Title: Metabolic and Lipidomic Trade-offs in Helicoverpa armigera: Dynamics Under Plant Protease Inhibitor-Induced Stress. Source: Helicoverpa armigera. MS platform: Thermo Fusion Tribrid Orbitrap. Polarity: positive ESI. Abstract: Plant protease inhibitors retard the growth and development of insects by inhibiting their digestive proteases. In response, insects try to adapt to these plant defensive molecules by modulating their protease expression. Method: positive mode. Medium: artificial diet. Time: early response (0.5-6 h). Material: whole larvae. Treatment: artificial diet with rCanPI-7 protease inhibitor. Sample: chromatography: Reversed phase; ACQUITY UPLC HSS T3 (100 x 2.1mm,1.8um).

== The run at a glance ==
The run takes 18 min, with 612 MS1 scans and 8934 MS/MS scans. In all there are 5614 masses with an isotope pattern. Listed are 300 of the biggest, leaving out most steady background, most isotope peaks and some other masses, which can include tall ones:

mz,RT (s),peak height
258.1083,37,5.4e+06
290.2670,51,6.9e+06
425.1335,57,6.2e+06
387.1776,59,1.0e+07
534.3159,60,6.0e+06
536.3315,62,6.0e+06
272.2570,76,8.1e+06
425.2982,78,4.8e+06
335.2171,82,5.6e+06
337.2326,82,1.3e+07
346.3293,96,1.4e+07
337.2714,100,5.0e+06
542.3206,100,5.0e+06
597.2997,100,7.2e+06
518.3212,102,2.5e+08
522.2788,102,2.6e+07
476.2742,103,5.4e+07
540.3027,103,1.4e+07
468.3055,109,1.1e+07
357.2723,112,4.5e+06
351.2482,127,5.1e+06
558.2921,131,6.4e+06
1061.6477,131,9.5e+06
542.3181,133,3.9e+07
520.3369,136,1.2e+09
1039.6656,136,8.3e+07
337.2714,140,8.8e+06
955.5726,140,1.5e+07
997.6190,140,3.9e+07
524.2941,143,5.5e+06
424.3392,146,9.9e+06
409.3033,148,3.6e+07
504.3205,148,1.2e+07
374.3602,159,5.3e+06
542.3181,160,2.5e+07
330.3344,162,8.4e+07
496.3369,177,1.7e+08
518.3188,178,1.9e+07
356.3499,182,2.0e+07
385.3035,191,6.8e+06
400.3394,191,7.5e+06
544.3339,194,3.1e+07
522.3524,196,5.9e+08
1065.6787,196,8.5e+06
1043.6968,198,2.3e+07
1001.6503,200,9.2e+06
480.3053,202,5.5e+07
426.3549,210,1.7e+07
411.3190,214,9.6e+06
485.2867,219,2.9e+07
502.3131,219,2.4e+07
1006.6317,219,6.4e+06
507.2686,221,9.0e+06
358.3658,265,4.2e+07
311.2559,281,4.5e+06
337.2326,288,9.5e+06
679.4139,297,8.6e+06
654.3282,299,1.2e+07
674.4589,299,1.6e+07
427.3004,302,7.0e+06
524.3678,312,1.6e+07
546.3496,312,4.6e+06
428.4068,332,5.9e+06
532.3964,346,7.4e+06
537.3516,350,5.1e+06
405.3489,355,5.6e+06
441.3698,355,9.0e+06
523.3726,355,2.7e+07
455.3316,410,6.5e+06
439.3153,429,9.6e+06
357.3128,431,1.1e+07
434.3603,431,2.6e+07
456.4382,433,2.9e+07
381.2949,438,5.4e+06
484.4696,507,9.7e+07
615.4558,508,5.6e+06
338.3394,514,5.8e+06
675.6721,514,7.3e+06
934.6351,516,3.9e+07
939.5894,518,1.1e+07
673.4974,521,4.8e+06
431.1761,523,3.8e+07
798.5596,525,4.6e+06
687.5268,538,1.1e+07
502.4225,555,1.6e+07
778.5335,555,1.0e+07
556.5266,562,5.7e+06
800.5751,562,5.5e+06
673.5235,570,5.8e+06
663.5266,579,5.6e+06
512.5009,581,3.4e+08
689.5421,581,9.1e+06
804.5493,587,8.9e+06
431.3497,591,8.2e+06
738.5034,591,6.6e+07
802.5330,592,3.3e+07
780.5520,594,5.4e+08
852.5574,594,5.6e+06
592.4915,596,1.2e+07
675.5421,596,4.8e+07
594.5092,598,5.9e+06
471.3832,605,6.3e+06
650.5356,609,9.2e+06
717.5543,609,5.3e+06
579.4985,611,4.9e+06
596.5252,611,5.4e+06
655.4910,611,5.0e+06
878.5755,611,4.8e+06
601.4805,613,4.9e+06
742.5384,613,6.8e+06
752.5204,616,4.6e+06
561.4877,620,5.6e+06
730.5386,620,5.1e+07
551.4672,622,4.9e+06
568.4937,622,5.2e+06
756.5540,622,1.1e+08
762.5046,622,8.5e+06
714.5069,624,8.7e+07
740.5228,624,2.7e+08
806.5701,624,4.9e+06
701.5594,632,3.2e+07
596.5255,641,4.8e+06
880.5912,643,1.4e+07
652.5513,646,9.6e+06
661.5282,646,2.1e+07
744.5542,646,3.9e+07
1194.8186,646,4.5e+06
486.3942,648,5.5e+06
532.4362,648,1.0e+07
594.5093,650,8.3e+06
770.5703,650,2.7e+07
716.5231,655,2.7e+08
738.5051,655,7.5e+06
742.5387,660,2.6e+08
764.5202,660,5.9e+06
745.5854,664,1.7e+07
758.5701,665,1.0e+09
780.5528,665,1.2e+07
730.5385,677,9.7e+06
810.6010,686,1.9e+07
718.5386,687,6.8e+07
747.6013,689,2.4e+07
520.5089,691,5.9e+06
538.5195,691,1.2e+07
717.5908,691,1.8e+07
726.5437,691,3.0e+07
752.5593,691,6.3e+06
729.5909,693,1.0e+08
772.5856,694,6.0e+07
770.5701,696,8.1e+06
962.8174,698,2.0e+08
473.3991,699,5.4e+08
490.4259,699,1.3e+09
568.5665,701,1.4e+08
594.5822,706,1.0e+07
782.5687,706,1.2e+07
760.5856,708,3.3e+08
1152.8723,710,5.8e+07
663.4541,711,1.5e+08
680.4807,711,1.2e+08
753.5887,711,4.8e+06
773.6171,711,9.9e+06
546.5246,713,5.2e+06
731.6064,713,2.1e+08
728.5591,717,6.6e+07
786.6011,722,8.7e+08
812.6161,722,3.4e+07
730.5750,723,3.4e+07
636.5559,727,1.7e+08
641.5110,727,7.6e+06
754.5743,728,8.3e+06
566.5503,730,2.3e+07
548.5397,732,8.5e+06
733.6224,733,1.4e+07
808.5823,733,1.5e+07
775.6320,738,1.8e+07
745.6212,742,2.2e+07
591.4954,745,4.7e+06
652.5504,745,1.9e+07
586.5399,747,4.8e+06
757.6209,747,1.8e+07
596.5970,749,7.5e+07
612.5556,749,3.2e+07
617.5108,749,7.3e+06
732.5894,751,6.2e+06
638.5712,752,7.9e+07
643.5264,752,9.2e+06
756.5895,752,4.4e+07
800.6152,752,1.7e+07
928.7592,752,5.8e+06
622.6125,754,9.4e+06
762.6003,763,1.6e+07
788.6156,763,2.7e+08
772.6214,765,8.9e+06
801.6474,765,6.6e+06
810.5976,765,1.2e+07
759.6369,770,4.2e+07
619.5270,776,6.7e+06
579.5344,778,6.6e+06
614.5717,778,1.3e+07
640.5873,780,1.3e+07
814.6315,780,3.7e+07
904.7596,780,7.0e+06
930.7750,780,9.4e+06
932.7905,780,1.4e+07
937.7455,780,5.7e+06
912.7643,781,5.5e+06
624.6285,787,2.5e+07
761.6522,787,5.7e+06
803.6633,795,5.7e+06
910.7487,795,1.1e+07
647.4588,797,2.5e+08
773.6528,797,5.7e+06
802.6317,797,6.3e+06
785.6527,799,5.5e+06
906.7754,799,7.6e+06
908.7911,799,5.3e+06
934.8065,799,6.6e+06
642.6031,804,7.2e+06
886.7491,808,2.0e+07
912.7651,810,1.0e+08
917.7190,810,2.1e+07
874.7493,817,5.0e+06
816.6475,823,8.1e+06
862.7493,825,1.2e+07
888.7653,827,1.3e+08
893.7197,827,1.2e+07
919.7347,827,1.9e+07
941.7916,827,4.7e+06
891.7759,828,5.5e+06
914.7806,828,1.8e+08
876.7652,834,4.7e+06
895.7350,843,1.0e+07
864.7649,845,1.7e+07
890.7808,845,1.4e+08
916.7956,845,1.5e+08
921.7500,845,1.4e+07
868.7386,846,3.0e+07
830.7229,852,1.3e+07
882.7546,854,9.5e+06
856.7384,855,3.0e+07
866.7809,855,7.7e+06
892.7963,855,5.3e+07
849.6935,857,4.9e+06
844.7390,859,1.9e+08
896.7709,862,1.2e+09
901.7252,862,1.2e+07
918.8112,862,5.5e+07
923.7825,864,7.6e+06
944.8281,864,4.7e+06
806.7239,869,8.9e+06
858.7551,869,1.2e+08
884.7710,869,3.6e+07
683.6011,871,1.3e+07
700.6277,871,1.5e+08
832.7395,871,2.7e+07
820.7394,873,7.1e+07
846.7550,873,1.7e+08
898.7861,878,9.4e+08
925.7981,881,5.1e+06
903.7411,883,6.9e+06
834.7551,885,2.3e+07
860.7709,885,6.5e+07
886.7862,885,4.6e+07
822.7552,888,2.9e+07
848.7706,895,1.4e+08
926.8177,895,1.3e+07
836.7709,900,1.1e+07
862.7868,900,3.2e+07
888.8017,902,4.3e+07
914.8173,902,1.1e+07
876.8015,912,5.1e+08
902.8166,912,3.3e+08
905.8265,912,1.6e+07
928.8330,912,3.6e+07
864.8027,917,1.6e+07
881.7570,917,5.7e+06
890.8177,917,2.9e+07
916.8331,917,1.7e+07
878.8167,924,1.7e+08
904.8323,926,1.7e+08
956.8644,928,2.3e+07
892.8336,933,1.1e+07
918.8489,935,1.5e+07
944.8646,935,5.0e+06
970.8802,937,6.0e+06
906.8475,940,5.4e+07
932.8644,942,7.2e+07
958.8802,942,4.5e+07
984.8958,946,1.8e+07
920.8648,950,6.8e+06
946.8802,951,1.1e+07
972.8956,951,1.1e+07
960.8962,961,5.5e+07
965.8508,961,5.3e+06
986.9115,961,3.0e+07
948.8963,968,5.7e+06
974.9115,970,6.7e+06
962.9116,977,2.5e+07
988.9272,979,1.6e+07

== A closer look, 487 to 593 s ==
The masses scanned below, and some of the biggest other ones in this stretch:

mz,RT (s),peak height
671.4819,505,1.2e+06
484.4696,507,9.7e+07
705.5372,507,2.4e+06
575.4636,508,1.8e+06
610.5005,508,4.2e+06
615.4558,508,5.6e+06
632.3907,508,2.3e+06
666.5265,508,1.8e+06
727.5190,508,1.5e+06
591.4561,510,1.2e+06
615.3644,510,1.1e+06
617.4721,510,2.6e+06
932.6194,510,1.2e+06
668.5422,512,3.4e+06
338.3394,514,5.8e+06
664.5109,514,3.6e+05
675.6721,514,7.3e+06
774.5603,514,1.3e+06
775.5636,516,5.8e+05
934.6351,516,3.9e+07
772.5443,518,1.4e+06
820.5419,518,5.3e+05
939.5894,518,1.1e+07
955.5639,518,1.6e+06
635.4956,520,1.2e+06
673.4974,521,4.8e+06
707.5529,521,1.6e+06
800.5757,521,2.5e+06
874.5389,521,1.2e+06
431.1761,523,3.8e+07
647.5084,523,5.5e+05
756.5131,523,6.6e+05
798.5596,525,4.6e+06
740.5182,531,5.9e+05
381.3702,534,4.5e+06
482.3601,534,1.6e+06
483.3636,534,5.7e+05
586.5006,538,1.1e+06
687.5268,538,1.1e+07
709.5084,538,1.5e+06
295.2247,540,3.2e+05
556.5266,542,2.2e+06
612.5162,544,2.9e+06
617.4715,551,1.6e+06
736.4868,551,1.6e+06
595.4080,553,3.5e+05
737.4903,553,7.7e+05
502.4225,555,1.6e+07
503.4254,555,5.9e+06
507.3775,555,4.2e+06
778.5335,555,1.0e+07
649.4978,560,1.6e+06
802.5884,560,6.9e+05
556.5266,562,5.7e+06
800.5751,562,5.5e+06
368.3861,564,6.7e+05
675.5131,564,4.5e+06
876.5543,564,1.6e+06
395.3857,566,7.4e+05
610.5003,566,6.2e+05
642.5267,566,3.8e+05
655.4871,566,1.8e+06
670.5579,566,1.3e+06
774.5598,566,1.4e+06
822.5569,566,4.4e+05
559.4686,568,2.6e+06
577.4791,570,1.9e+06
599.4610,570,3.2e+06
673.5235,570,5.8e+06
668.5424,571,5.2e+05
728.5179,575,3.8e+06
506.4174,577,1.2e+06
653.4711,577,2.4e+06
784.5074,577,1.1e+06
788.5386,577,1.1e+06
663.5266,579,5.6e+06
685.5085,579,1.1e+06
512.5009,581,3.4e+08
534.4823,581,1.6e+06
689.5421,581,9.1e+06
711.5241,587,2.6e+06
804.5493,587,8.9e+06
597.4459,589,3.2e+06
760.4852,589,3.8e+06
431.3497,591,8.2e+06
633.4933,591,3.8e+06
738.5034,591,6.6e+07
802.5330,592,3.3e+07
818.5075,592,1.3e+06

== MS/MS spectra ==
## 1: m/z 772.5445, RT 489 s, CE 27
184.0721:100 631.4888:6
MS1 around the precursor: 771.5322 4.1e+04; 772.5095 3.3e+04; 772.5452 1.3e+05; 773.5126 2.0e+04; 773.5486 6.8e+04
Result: Probably PC 34:3;O, C42H78NO9P, as [M+H]+.
Peak formulas, by exact mass:
  631.4888 C39H67O6+
  184.0721 C5H15NO4P+

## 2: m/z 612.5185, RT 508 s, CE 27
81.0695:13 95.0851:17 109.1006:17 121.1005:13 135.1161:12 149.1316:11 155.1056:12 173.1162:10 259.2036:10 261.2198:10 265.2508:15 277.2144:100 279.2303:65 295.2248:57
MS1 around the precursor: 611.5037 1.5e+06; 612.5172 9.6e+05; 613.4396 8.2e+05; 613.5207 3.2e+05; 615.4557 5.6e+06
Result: Ion C36H70NO6+, likely [M+NH4]+ of C36H66O6; structure open.
Peak formulas, by exact mass:
  295.2248 C18H31O3+
  279.2303 C18H31O2+
  277.2144 C18H29O2+
  265.2508 C18H33O+
  261.2198 C18H29O+
  259.2036 C18H27O+
  173.1162 C9H17O3+
  155.1056 C9H15O2+
  149.1316 C11H17+
  135.1161 C10H15+
  121.1005 C9H13+
  109.1006 C8H13+
  95.0851 C7H11+
  81.0695 C6H9+

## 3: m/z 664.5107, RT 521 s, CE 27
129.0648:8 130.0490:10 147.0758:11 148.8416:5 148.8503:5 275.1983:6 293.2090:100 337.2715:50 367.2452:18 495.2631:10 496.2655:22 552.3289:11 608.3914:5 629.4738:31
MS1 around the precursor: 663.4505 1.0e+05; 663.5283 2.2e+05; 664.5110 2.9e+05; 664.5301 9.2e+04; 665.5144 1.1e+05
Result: Tentative composition C39H70NO7+.
Peak formulas, by exact mass:
  629.4738 C39H65O6+ (H2O + NH3 lost)
  367.2452 C21H35O5+
  337.2715 C21H37O3+
  293.2090 C18H29O3+
  275.1983 C18H27O2+

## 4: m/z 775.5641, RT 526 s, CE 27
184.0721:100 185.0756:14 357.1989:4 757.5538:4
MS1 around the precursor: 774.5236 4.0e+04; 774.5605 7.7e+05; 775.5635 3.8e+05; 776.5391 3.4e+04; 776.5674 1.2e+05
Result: Ion C42H81NO9P+, likely [M+H]+ of C42H80NO9P; structure open. Class: Glycerophospholipids. The selected precursor is its M+1 isotope peak.

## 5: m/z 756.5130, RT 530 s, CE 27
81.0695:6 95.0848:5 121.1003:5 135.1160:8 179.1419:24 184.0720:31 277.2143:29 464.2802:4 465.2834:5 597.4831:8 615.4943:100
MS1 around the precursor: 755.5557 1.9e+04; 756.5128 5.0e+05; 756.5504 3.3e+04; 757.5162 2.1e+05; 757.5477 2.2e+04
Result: Composition C41H75NO9P+; not identified further. Class: Glycerophospholipids.
Peak formulas, by exact mass:
  615.4943 C39H67O5+
  277.2143 C18H29O2+
  184.0720 C5H15NO4P+
  179.1419 C12H19O+
  135.1160 C10H15+
  121.1003 C9H13+
  95.0848 C7H11+
  81.0695 C6H9+

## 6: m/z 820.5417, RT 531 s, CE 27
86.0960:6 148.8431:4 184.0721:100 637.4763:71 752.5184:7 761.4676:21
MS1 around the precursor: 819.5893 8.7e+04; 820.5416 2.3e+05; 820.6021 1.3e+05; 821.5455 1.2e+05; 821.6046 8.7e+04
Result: Composition C44H80NNaO9P+; not identified further. Class: Glycerophospholipids. This ion alone may not settle the call.
Peak formulas, by exact mass:
  761.4676 C41H71NaO9P+ (C3H9N lost)
  86.0960 C5H12N+

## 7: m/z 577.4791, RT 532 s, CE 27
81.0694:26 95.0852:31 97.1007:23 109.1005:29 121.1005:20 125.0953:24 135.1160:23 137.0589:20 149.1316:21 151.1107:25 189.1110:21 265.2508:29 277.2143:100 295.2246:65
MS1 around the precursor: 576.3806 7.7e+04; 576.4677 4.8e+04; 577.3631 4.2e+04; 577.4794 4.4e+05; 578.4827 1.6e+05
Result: Composition C36H65O5+; not identified further.
Peak formulas, by exact mass:
  295.2246 C18H31O3+
  277.2143 C18H29O2+
  265.2508 C18H33O+
  189.1110 C9H17O4+
  151.1107 C10H15O+
  149.1316 C11H17+
  137.0589 C8H9O2+
  135.1160 C10H15+
  125.0953 C8H13O+
  121.1005 C9H13+
  109.1005 C8H13+
  97.1007 C7H13+
  95.0852 C7H11+
  81.0694 C6H9+

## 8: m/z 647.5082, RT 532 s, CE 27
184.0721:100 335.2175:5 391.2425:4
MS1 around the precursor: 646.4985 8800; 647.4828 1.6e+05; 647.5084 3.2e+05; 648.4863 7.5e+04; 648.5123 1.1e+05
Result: sphingomyelin; SM 30:1;O2; C35H71N2O6P; [M+H]+.
Peak formulas, by exact mass:
  184.0721 C5H15NO4P+

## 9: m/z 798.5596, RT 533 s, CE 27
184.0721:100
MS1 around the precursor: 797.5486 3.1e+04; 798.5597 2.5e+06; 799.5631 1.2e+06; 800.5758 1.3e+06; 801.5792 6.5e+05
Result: [M+H]+ of PC 36:4;O, C44H80NO9P.
Peak formulas, by exact mass:
  184.0721 C5H15NO4P+

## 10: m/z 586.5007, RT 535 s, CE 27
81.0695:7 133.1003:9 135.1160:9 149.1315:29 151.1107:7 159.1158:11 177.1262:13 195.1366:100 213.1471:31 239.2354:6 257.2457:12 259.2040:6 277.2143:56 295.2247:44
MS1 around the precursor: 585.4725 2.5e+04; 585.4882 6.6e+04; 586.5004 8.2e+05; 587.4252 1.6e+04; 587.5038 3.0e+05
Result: Ion C34H68NO6+, likely [M+NH4]+ of C34H64O6; structure open. Class: Fatty Acyls.
Peak formulas, by exact mass:
  295.2247 C18H31O3+
  277.2143 C18H29O2+
  259.2040 C18H27O+
  257.2457 C16H33O2+
  239.2354 C16H31O+
  213.1471 C12H21O3+
  195.1366 C12H19O2+
  177.1262 C12H17O+
  159.1158 C12H15+
  151.1107 C10H15O+
  149.1315 C11H17+
  135.1160 C10H15+
  133.1003 C10H13+
  81.0695 C6H9+

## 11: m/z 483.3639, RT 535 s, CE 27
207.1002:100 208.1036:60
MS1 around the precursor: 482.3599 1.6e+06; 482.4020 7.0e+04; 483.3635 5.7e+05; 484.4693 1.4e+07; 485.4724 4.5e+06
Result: Tentative formulas, best first: C23H51N2O8+, score 0.11.

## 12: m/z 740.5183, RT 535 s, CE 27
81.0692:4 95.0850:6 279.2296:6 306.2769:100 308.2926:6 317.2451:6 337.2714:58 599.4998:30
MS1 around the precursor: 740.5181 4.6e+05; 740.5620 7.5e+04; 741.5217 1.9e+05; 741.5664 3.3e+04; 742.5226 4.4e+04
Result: Ion C41H75NO8P+, likely [M+H]+ of C41H74NO8P; structure open. Class: Glycerophospholipids.
Peak formulas, by exact mass:
  599.4998 C39H67O4+
  337.2714 C21H37O3+
  317.2451 C21H33O2+
  308.2926 C20H38NO+
  306.2769 C20H36NO+
  279.2296 C18H31O2+
  95.0850 C7H11+
  81.0692 C6H9+

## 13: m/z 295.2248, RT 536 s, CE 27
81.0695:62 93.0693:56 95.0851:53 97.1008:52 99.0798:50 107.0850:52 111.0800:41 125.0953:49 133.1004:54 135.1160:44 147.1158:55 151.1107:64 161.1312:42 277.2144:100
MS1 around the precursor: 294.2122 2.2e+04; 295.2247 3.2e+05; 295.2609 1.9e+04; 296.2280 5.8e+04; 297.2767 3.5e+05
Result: Tentative composition C18H31O3+.
Peak formulas, by exact mass:
  277.2144 C18H29O2+ (H2O lost)
  161.1312 C12H17+
  151.1107 C10H15O+
  147.1158 C11H15+
  135.1160 C10H15+
  133.1004 C10H13+
  125.0953 C8H13O+
  111.0800 C7H11O+
  107.0850 C8H11+
  99.0798 C6H11O+
  97.1008 C7H13+
  95.0851 C7H11+
  93.0693 C7H9+
  81.0695 C6H9+

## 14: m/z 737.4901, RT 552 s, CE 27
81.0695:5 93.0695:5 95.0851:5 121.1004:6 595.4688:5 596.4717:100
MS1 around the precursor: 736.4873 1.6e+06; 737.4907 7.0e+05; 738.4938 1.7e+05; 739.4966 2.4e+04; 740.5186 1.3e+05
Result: Tentative composition C41H71NO8P+. The selected precursor is its M+1 isotope peak.

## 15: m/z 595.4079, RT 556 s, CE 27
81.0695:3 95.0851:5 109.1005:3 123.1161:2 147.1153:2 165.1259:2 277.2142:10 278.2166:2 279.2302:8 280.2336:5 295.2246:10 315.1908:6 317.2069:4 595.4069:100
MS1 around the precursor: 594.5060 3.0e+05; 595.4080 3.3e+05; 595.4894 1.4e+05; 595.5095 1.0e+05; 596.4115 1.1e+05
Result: Fragments with one fitting formula: 123.1161 C9H15+, 109.1005 C8H13+, 95.0851 C7H11+, 81.0695 C6H9+. Tentative formulas, best first: C34H56N2NaO5+, score 0.25.

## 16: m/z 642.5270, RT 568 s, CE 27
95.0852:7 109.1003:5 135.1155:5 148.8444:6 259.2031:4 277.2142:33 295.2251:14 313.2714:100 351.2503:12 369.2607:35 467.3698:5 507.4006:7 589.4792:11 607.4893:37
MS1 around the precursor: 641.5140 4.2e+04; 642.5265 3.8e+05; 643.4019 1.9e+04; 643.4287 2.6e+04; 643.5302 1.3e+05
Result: Tentative composition C37H72NO7+.
Peak formulas, by exact mass:
  607.4893 C37H67O6+ (H2O + NH3 lost)
  589.4792 C37H65O5+ (2 H2O + NH3 lost)
  467.3698 C28H51O5+
  369.2607 C21H37O5+
  351.2503 C21H35O4+
  313.2714 C19H37O3+
  295.2251 C18H31O3+
  277.2142 C18H29O2+
  259.2031 C18H27O+
  135.1155 C10H15+
  109.1003 C8H13+
  95.0852 C7H11+

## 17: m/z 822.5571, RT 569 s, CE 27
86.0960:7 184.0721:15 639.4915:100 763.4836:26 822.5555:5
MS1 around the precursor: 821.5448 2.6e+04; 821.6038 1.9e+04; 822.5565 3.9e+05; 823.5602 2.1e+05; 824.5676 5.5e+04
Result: Probably PC 36:3;O, C44H82NO9P, as [M+Na]+.
Peak formulas, by exact mass:
  822.5555 precursor
  763.4836 C41H73NaO9P+ (C3H9N lost)
  86.0960 C5H12N+

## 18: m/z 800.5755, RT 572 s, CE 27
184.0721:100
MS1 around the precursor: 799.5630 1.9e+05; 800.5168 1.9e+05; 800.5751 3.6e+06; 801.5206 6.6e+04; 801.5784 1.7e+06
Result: Elutes with scan 17, and the two masses fit one molecule, C44H82NO9P, as [M+Na]+ there and [M+H]+ here. That would make the ion C44H83NO9P+.
Peak formulas, by exact mass:
  184.0721 C5H15NO4P+

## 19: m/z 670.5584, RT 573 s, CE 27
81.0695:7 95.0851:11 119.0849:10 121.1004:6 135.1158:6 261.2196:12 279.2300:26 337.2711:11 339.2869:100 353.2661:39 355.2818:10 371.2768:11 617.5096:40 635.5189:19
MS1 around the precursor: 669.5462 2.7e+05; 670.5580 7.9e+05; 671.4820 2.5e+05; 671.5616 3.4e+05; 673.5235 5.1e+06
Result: Tentative composition C39H76NO7+.
Peak formulas, by exact mass:
  635.5189 C39H71O6+ (H2O + NH3 lost)
  617.5096 C39H69O5+ (2 H2O + NH3 lost)
  371.2768 C21H39O5+
  355.2818 C21H39O4+
  353.2661 C21H37O4+
  339.2869 C21H39O3+
  337.2711 C21H37O3+
  279.2300 C18H31O2+
  261.2196 C18H29O+
  135.1158 C10H15+
  121.1004 C9H13+
  119.0849 C9H11+
  95.0851 C7H11+
  81.0695 C6H9+

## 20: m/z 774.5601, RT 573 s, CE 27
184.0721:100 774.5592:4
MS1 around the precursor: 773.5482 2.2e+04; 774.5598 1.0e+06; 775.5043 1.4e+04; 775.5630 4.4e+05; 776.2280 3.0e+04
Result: Probably PC 34:2;O, C42H80NO9P, as [M+H]+.
Peak formulas, by exact mass:
  774.5592 precursor
  184.0721 C5H15NO4P+

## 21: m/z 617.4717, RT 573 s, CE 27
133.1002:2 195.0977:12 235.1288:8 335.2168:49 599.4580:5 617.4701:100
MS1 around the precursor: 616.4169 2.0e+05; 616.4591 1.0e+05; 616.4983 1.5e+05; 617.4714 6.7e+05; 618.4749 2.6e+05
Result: Ion C36H66NaO6+, likely [M+Na]+ of C36H66O6; structure open. Class: Fatty Acyls.
Peak formulas, by exact mass:
  617.4701 precursor
  599.4580 C36H64NaO5+ (H2O lost)
  335.2168 C18H32NaO4+
  235.1288 C12H20NaO3+
  195.0977 C9H16NaO3+
  133.1002 C10H13+

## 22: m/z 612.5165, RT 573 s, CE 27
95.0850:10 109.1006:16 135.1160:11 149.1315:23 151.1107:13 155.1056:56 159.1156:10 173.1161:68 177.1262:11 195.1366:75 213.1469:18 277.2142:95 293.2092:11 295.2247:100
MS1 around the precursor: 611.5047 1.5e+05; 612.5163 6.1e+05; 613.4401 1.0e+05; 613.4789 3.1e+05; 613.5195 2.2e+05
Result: Ion C36H70NO6+, likely [M+NH4]+ of C36H66O6; structure open. Class: Fatty Acyls.
Peak formulas, by exact mass:
  295.2247 C18H31O3+
  293.2092 C18H29O3+
  277.2142 C18H29O2+
  213.1469 C12H21O3+
  195.1366 C12H19O2+
  177.1262 C12H17O+
  173.1161 C9H17O3+
  159.1156 C12H15+
  155.1056 C9H15O2+
  151.1107 C10H15O+
  149.1315 C11H17+
  135.1160 C10H15+
  109.1006 C8H13+
  95.0850 C7H11+

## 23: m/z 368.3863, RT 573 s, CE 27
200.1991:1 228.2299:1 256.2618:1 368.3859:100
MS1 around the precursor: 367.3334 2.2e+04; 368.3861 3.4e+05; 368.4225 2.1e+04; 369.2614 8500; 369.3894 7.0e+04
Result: Ion C24H50NO+, likely [M+H]+ of C24H49NO; structure open. Class: Fatty Acyls.
Peak formulas, by exact mass:
  368.3859 precursor
  256.2618 C16H34NO+
  228.2299 C14H30NO+
  200.1991 C12H26NO+
Structure candidates for C24H49NO [M+H]+, most likely first:
  N-dodecyldodecanamide, CCCCCCCCCCCCNC(=O)CCCCCCCCCCC: 0.27
  N-octylhexadecanamide, CCCCCCCCCCCCCCCC(=O)NCCCCCCCC: 0.16
  N-decyltetradecanamide, CCCCCCCCCCCCCC(=O)NCCCCCCCCCC: 0.10
  not listed: 0.47

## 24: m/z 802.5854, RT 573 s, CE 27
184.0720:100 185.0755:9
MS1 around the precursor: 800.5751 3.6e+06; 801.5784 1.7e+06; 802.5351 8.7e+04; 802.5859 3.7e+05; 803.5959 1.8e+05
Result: Tentative composition C44H83NO9P+. The selected precursor is its M+2 isotope peak.

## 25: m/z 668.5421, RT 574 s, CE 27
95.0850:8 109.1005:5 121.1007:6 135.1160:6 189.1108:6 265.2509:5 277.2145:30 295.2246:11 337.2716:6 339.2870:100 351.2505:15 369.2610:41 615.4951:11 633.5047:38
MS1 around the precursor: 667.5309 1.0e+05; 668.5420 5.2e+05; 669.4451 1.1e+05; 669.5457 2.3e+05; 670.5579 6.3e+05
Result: Tentative composition C39H74NO7+.
Peak formulas, by exact mass:
  633.5047 C39H69O6+ (H2O + NH3 lost)
  615.4951 C39H67O5+ (2 H2O + NH3 lost)
  369.2610 C21H37O5+
  351.2505 C21H35O4+
  339.2870 C21H39O3+
  337.2716 C21H37O3+
  295.2246 C18H31O3+
  277.2145 C18H29O2+
  265.2509 C18H33O+
  189.1108 C9H17O4+
  135.1160 C10H15+
  121.1007 C9H13+
  109.1005 C8H13+
  95.0850 C7H11+

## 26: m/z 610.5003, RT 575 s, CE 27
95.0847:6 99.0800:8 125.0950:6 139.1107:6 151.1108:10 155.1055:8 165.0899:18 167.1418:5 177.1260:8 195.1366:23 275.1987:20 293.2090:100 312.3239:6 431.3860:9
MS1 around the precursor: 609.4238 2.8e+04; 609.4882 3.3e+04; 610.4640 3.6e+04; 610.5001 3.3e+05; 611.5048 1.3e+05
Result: Fragments with one fitting formula: 95.0847 C7H11+. Tentative formulas, best first: C36H68NO6+, score 0.32.

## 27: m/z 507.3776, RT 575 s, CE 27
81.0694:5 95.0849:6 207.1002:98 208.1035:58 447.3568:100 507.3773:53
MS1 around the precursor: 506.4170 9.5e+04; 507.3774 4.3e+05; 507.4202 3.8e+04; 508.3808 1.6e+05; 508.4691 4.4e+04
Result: Ion C32H52NaO3+, likely [M+Na]+ of C32H52O3; structure open. A better scan would help confirm this.
Peak formulas, by exact mass:
  507.3773 precursor
  447.3568 C30H48NaO+ (C2H4O2 lost)
  207.1002 C12H15O3+
  95.0849 C7H11+
  81.0694 C6H9+

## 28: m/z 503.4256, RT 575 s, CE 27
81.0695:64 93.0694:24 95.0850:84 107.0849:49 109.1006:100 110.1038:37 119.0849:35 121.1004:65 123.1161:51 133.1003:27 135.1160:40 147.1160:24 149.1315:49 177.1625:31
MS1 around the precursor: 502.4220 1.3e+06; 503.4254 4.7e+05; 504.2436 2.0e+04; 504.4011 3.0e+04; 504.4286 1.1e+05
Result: Ion C32H56NO3+, likely [M+NH4]+ of C32H52O3; structure open. The selected precursor is its M+1 isotope peak.

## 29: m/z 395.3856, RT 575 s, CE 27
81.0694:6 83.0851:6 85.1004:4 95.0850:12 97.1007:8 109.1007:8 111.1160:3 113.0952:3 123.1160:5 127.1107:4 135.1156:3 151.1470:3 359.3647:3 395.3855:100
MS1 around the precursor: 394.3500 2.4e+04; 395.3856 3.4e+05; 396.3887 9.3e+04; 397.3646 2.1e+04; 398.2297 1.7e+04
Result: Tentatively the lipid FA 26:1 (C26H50O2, [M+H]+).
Peak formulas, by exact mass:
  395.3855 precursor
  359.3647 C26H47+ (2 H2O lost)
  151.1470 C11H19+
  135.1156 C10H15+
  127.1107 C8H15O+
  123.1160 C9H15+
  113.0952 C7H13O+
  111.1160 C8H15+
  109.1007 C8H13+
  97.1007 C7H13+
  95.0850 C7H11+
  85.1004 C6H13+
  83.0851 C6H11+
  81.0694 C6H9+

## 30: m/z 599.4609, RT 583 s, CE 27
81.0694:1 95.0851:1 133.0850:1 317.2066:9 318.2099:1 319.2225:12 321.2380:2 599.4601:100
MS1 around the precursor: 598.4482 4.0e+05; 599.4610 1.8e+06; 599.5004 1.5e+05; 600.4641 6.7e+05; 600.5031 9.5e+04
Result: This mass peaks at the same time as that of scan 7, and the two masses fit one molecule, C36H64O5, as [M+H]+ there and [M+Na]+ here. So this ion is probably C36H64NaO5+.
Peak formulas, by exact mass:
  599.4601 precursor
  321.2380 C18H34NaO3+
  317.2066 C18H30NaO3+
  95.0851 C7H11+
  81.0694 C6H9+

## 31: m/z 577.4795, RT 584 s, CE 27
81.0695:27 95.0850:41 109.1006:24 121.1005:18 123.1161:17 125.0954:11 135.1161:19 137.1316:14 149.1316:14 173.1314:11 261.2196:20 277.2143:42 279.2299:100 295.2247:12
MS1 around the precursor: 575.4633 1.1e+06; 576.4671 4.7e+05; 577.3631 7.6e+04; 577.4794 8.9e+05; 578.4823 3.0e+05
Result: Tentative composition C36H65O5+.
Peak formulas, by exact mass:
  295.2247 C18H31O3+
  279.2299 C18H31O2+
  277.2143 C18H29O2+
  261.2196 C18H29O+
  173.1314 C13H17+
  149.1316 C11H17+
  137.1316 C10H17+
  135.1161 C10H15+
  125.0954 C8H13O+
  123.1161 C9H15+
  121.1005 C9H13+
  109.1006 C8H13+
  95.0850 C7H11+
  81.0695 C6H9+

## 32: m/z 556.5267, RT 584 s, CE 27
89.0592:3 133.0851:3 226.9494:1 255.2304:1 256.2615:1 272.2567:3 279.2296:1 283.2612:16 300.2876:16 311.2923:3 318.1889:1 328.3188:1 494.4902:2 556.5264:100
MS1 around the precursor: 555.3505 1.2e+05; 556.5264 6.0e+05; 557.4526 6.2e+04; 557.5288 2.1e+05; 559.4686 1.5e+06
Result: Tentative composition C34H70NO4+. Class: Fatty Acyls.
Peak formulas, by exact mass:
  556.5264 precursor
  494.4902 C32H64NO2+ (C2H6O2 lost)
  328.3188 C20H42NO2+
  311.2923 C20H39O2+
  300.2876 C18H38NO2+
  283.2612 C18H35O2+
  279.2296 C18H31O2+
  272.2567 C16H34NO2+
  256.2615 C16H34NO+
  255.2304 C16H31O2+

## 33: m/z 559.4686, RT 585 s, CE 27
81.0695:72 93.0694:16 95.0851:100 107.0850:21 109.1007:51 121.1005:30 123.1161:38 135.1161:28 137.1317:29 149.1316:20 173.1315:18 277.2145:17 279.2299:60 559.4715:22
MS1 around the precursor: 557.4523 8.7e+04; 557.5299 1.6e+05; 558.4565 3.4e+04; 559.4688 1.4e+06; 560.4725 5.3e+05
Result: This mass peaks at the same time as that of scan 7, and the two masses fit one molecule, C36H64O5, as [M+H]+ there and [M+H-H2O]+ here. That would make the ion C36H63O4+.
Peak formulas, by exact mass:
  559.4715 precursor
  279.2299 C18H31O2+
  277.2145 C18H29O2+
  173.1315 C13H17+
  149.1316 C11H17+
  137.1317 C10H17+
  135.1161 C10H15+
  123.1161 C9H15+
  121.1005 C9H13+
  109.1007 C8H13+
  107.0850 C8H11+
  95.0851 C7H11+
  93.0694 C7H9+
  81.0695 C6H9+

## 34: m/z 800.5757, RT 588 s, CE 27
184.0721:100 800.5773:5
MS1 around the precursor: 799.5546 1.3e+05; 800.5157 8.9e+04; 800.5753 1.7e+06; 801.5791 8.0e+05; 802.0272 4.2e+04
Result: This mass peaks at the same time as that of scan 17, and together they fit one molecule, C44H82NO9P, as [M+Na]+ there and [M+H]+ here. Probably PC 36:3;O, C44H82NO9P, as [M+H]+.
Peak formulas, by exact mass:
  800.5773 precursor
  184.0721 C5H15NO4P+

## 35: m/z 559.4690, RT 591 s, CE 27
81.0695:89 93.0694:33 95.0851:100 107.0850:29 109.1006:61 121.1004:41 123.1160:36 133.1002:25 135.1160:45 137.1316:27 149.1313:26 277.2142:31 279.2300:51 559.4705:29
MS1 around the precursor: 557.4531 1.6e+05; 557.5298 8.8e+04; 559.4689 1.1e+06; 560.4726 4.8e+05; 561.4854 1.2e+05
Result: This mass peaks at the same time as that of scan 7, and together they fit one molecule, C36H64O5, as [M+H]+ there and [M+H-H2O]+ here. The ion is then C36H63O4+.
Peak formulas, by exact mass:
  559.4705 precursor
  279.2300 C18H31O2+
  277.2142 C18H29O2+
  149.1313 C11H17+
  137.1316 C10H17+
  135.1160 C10H15+
  133.1002 C10H13+
  123.1160 C9H15+
  121.1004 C9H13+
  109.1006 C8H13+
  107.0850 C8H11+
  95.0851 C7H11+
  93.0694 C7H9+
  81.0695 C6H9+

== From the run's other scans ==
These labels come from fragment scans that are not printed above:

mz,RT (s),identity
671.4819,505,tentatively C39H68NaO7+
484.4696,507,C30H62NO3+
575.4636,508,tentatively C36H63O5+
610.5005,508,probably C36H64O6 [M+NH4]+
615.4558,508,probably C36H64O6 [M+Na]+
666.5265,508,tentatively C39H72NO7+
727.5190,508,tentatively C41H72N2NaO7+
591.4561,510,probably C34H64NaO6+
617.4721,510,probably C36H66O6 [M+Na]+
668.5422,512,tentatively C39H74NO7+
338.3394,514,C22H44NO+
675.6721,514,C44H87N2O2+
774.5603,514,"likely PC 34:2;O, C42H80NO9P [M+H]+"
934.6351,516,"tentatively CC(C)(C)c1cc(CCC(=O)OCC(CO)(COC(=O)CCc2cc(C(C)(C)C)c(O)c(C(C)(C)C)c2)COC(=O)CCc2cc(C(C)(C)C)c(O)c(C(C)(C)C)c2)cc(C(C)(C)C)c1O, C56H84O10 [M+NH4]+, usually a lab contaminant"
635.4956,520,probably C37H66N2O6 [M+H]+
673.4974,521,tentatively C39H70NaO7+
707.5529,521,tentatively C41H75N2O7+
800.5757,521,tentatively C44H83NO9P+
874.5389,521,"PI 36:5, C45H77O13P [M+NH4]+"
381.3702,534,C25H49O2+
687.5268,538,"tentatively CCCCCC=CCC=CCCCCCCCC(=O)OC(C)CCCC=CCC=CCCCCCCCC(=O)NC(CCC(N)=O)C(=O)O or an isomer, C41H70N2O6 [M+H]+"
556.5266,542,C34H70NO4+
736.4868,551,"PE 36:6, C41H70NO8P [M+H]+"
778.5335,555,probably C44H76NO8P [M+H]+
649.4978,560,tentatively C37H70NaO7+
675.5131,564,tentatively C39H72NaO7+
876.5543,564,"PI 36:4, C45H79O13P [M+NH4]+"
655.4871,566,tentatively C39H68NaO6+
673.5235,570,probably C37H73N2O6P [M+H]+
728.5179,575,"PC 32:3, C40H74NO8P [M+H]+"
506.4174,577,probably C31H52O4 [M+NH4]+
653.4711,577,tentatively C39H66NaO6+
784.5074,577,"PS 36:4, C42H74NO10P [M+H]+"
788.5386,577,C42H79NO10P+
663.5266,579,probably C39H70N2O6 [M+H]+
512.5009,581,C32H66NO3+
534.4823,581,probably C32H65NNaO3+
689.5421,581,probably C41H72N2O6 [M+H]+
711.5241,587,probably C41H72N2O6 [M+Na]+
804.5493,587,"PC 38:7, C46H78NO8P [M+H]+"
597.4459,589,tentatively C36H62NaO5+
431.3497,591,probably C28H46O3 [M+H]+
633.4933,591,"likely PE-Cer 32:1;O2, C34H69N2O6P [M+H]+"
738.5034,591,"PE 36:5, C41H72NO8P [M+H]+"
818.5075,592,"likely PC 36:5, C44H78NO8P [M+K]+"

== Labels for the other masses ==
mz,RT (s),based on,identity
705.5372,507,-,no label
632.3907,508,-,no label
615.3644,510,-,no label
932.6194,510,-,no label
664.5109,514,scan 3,tentatively C39H70NO7+
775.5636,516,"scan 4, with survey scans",probably an isotope peak of 774.5603
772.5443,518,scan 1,"likely PC 34:3;O, C42H78NO9P [M+H]+"
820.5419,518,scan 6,probably C44H80NNaO9P+
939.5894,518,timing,"probably [M+Na]+ of the molecule that gives 934.6351 (C56H84O10), usually a lab contaminant"
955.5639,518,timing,"probably [M+K]+ of the molecule that gives 934.6351 (C56H84O10), usually a lab contaminant"
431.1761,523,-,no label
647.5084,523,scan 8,"SM 30:1;O2, C35H71N2O6P [M+H]+"
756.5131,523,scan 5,C41H75NO9P+
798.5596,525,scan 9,"PC 36:4;O, C44H80NO9P [M+H]+"
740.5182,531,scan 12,probably C41H74NO8P [M+H]+
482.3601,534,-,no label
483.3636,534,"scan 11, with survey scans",probably an isotope peak of 482.3601
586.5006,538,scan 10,probably C34H64O6 [M+NH4]+
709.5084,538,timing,probably [M+Na]+ of the molecule that gives 687.5268 (C41H70N2O6)
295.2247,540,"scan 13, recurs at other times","tentatively C18H31O3+ (perhaps background, or a peak's tail)"
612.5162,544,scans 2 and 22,probably C36H66O6 [M+NH4]+
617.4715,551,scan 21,probably C36H66O6 [M+Na]+
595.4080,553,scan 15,no label
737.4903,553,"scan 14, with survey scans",probably an isotope peak of 736.4868
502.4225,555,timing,probably [M+NH4]+ of the molecule that gives 507.3775 (C32H52O3)
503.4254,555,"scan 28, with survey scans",probably an isotope peak of 502.4225
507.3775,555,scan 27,probably C32H52O3 [M+Na]+
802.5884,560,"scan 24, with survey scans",probably an isotope peak of 800.5751
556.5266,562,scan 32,tentatively C34H70NO4+
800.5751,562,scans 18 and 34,"likely PC 36:3;O, C44H82NO9P [M+H]+"
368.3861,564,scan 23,probably C24H49NO [M+H]+
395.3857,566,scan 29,"tentatively FA 26:1, C26H50O2 [M+H]+"
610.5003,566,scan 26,no label
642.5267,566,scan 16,tentatively C37H72NO7+
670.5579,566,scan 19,tentatively C39H76NO7+
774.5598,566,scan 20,"likely PC 34:2;O, C42H80NO9P [M+H]+"
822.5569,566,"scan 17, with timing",probably [M+Na]+ of the molecule that gives 800.5751 (likely PC 36:3;O)
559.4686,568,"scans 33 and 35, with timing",probably [M+H-H2O]+ of the molecule that gives 577.4791 (C36H64O5)
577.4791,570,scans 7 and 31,"C36H65O5+, which with 599.4610 and 559.4686 fits [M+H]+ of C36H64O5"
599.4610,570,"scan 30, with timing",probably [M+Na]+ of the molecule that gives 577.4791 (C36H64O5)
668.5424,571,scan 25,tentatively C39H74NO7+
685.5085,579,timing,probably [M+Na]+ of the molecule that gives 663.5266 (C39H70N2O6)
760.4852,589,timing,probably [M+Na]+ of the molecule that gives 738.5034 (PE 36:5)
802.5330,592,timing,probably [M+Na]+ of the molecule that gives 818.5075 (likely PC 36:5)

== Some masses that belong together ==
- At 516 s, 3 masses probably come from one molecule, tentatively CC(C)(C)c1cc(CCC(=O)OCC(CO)(COC(=O)CCc2cc(C(C)(C)C)c(O)c(C(C)(C)C)c2)COC(=O)CCc2cc(C(C)(C)C)c(O)c(C(C)(C)C)c2)cc(C(C)(C)C)c1O (C56H84O10), usually a lab contaminant: 934.6351 [M+NH4]+, 939.5894 [M+Na]+ and 955.5639 [M+K]+.
- At 538 s, 2 masses probably come from one molecule, tentatively CCCCCC=CCC=CCCCCCCCC(=O)OC(C)CCCC=CCC=CCCCCCCCC(=O)NC(CCC(N)=O)C(=O)O or an isomer (C41H70N2O6): 687.5268 [M+H]+ and 709.5084 [M+Na]+.
- At 555 s, 2 masses probably come from one molecule, C32H52O3: 507.3775 [M+Na]+ and 502.4225 [M+NH4]+.
- At 562 s, 2 masses probably come from one molecule, likely PC 36:3;O (C44H82NO9P): 800.5751 [M+H]+ and 822.5569 [M+Na]+.
- At 570 s, 3 masses probably come from one molecule, C36H64O5: 577.4791 [M+H]+, 599.4610 [M+Na]+ and 559.4686 [M+H-H2O]+.
- At 579 s, 2 masses probably come from one molecule, C39H70N2O6: 663.5266 [M+H]+ and 685.5085 [M+Na]+.
- At 591 s, 2 masses probably come from one molecule, PE 36:5 (C41H72NO8P): 738.5034 [M+H]+ and 760.4852 [M+Na]+.
- At 592 s, 2 masses probably come from one molecule, likely PC 36:5 (C44H78NO8P): 818.5075 [M+K]+ and 802.5330 [M+Na]+.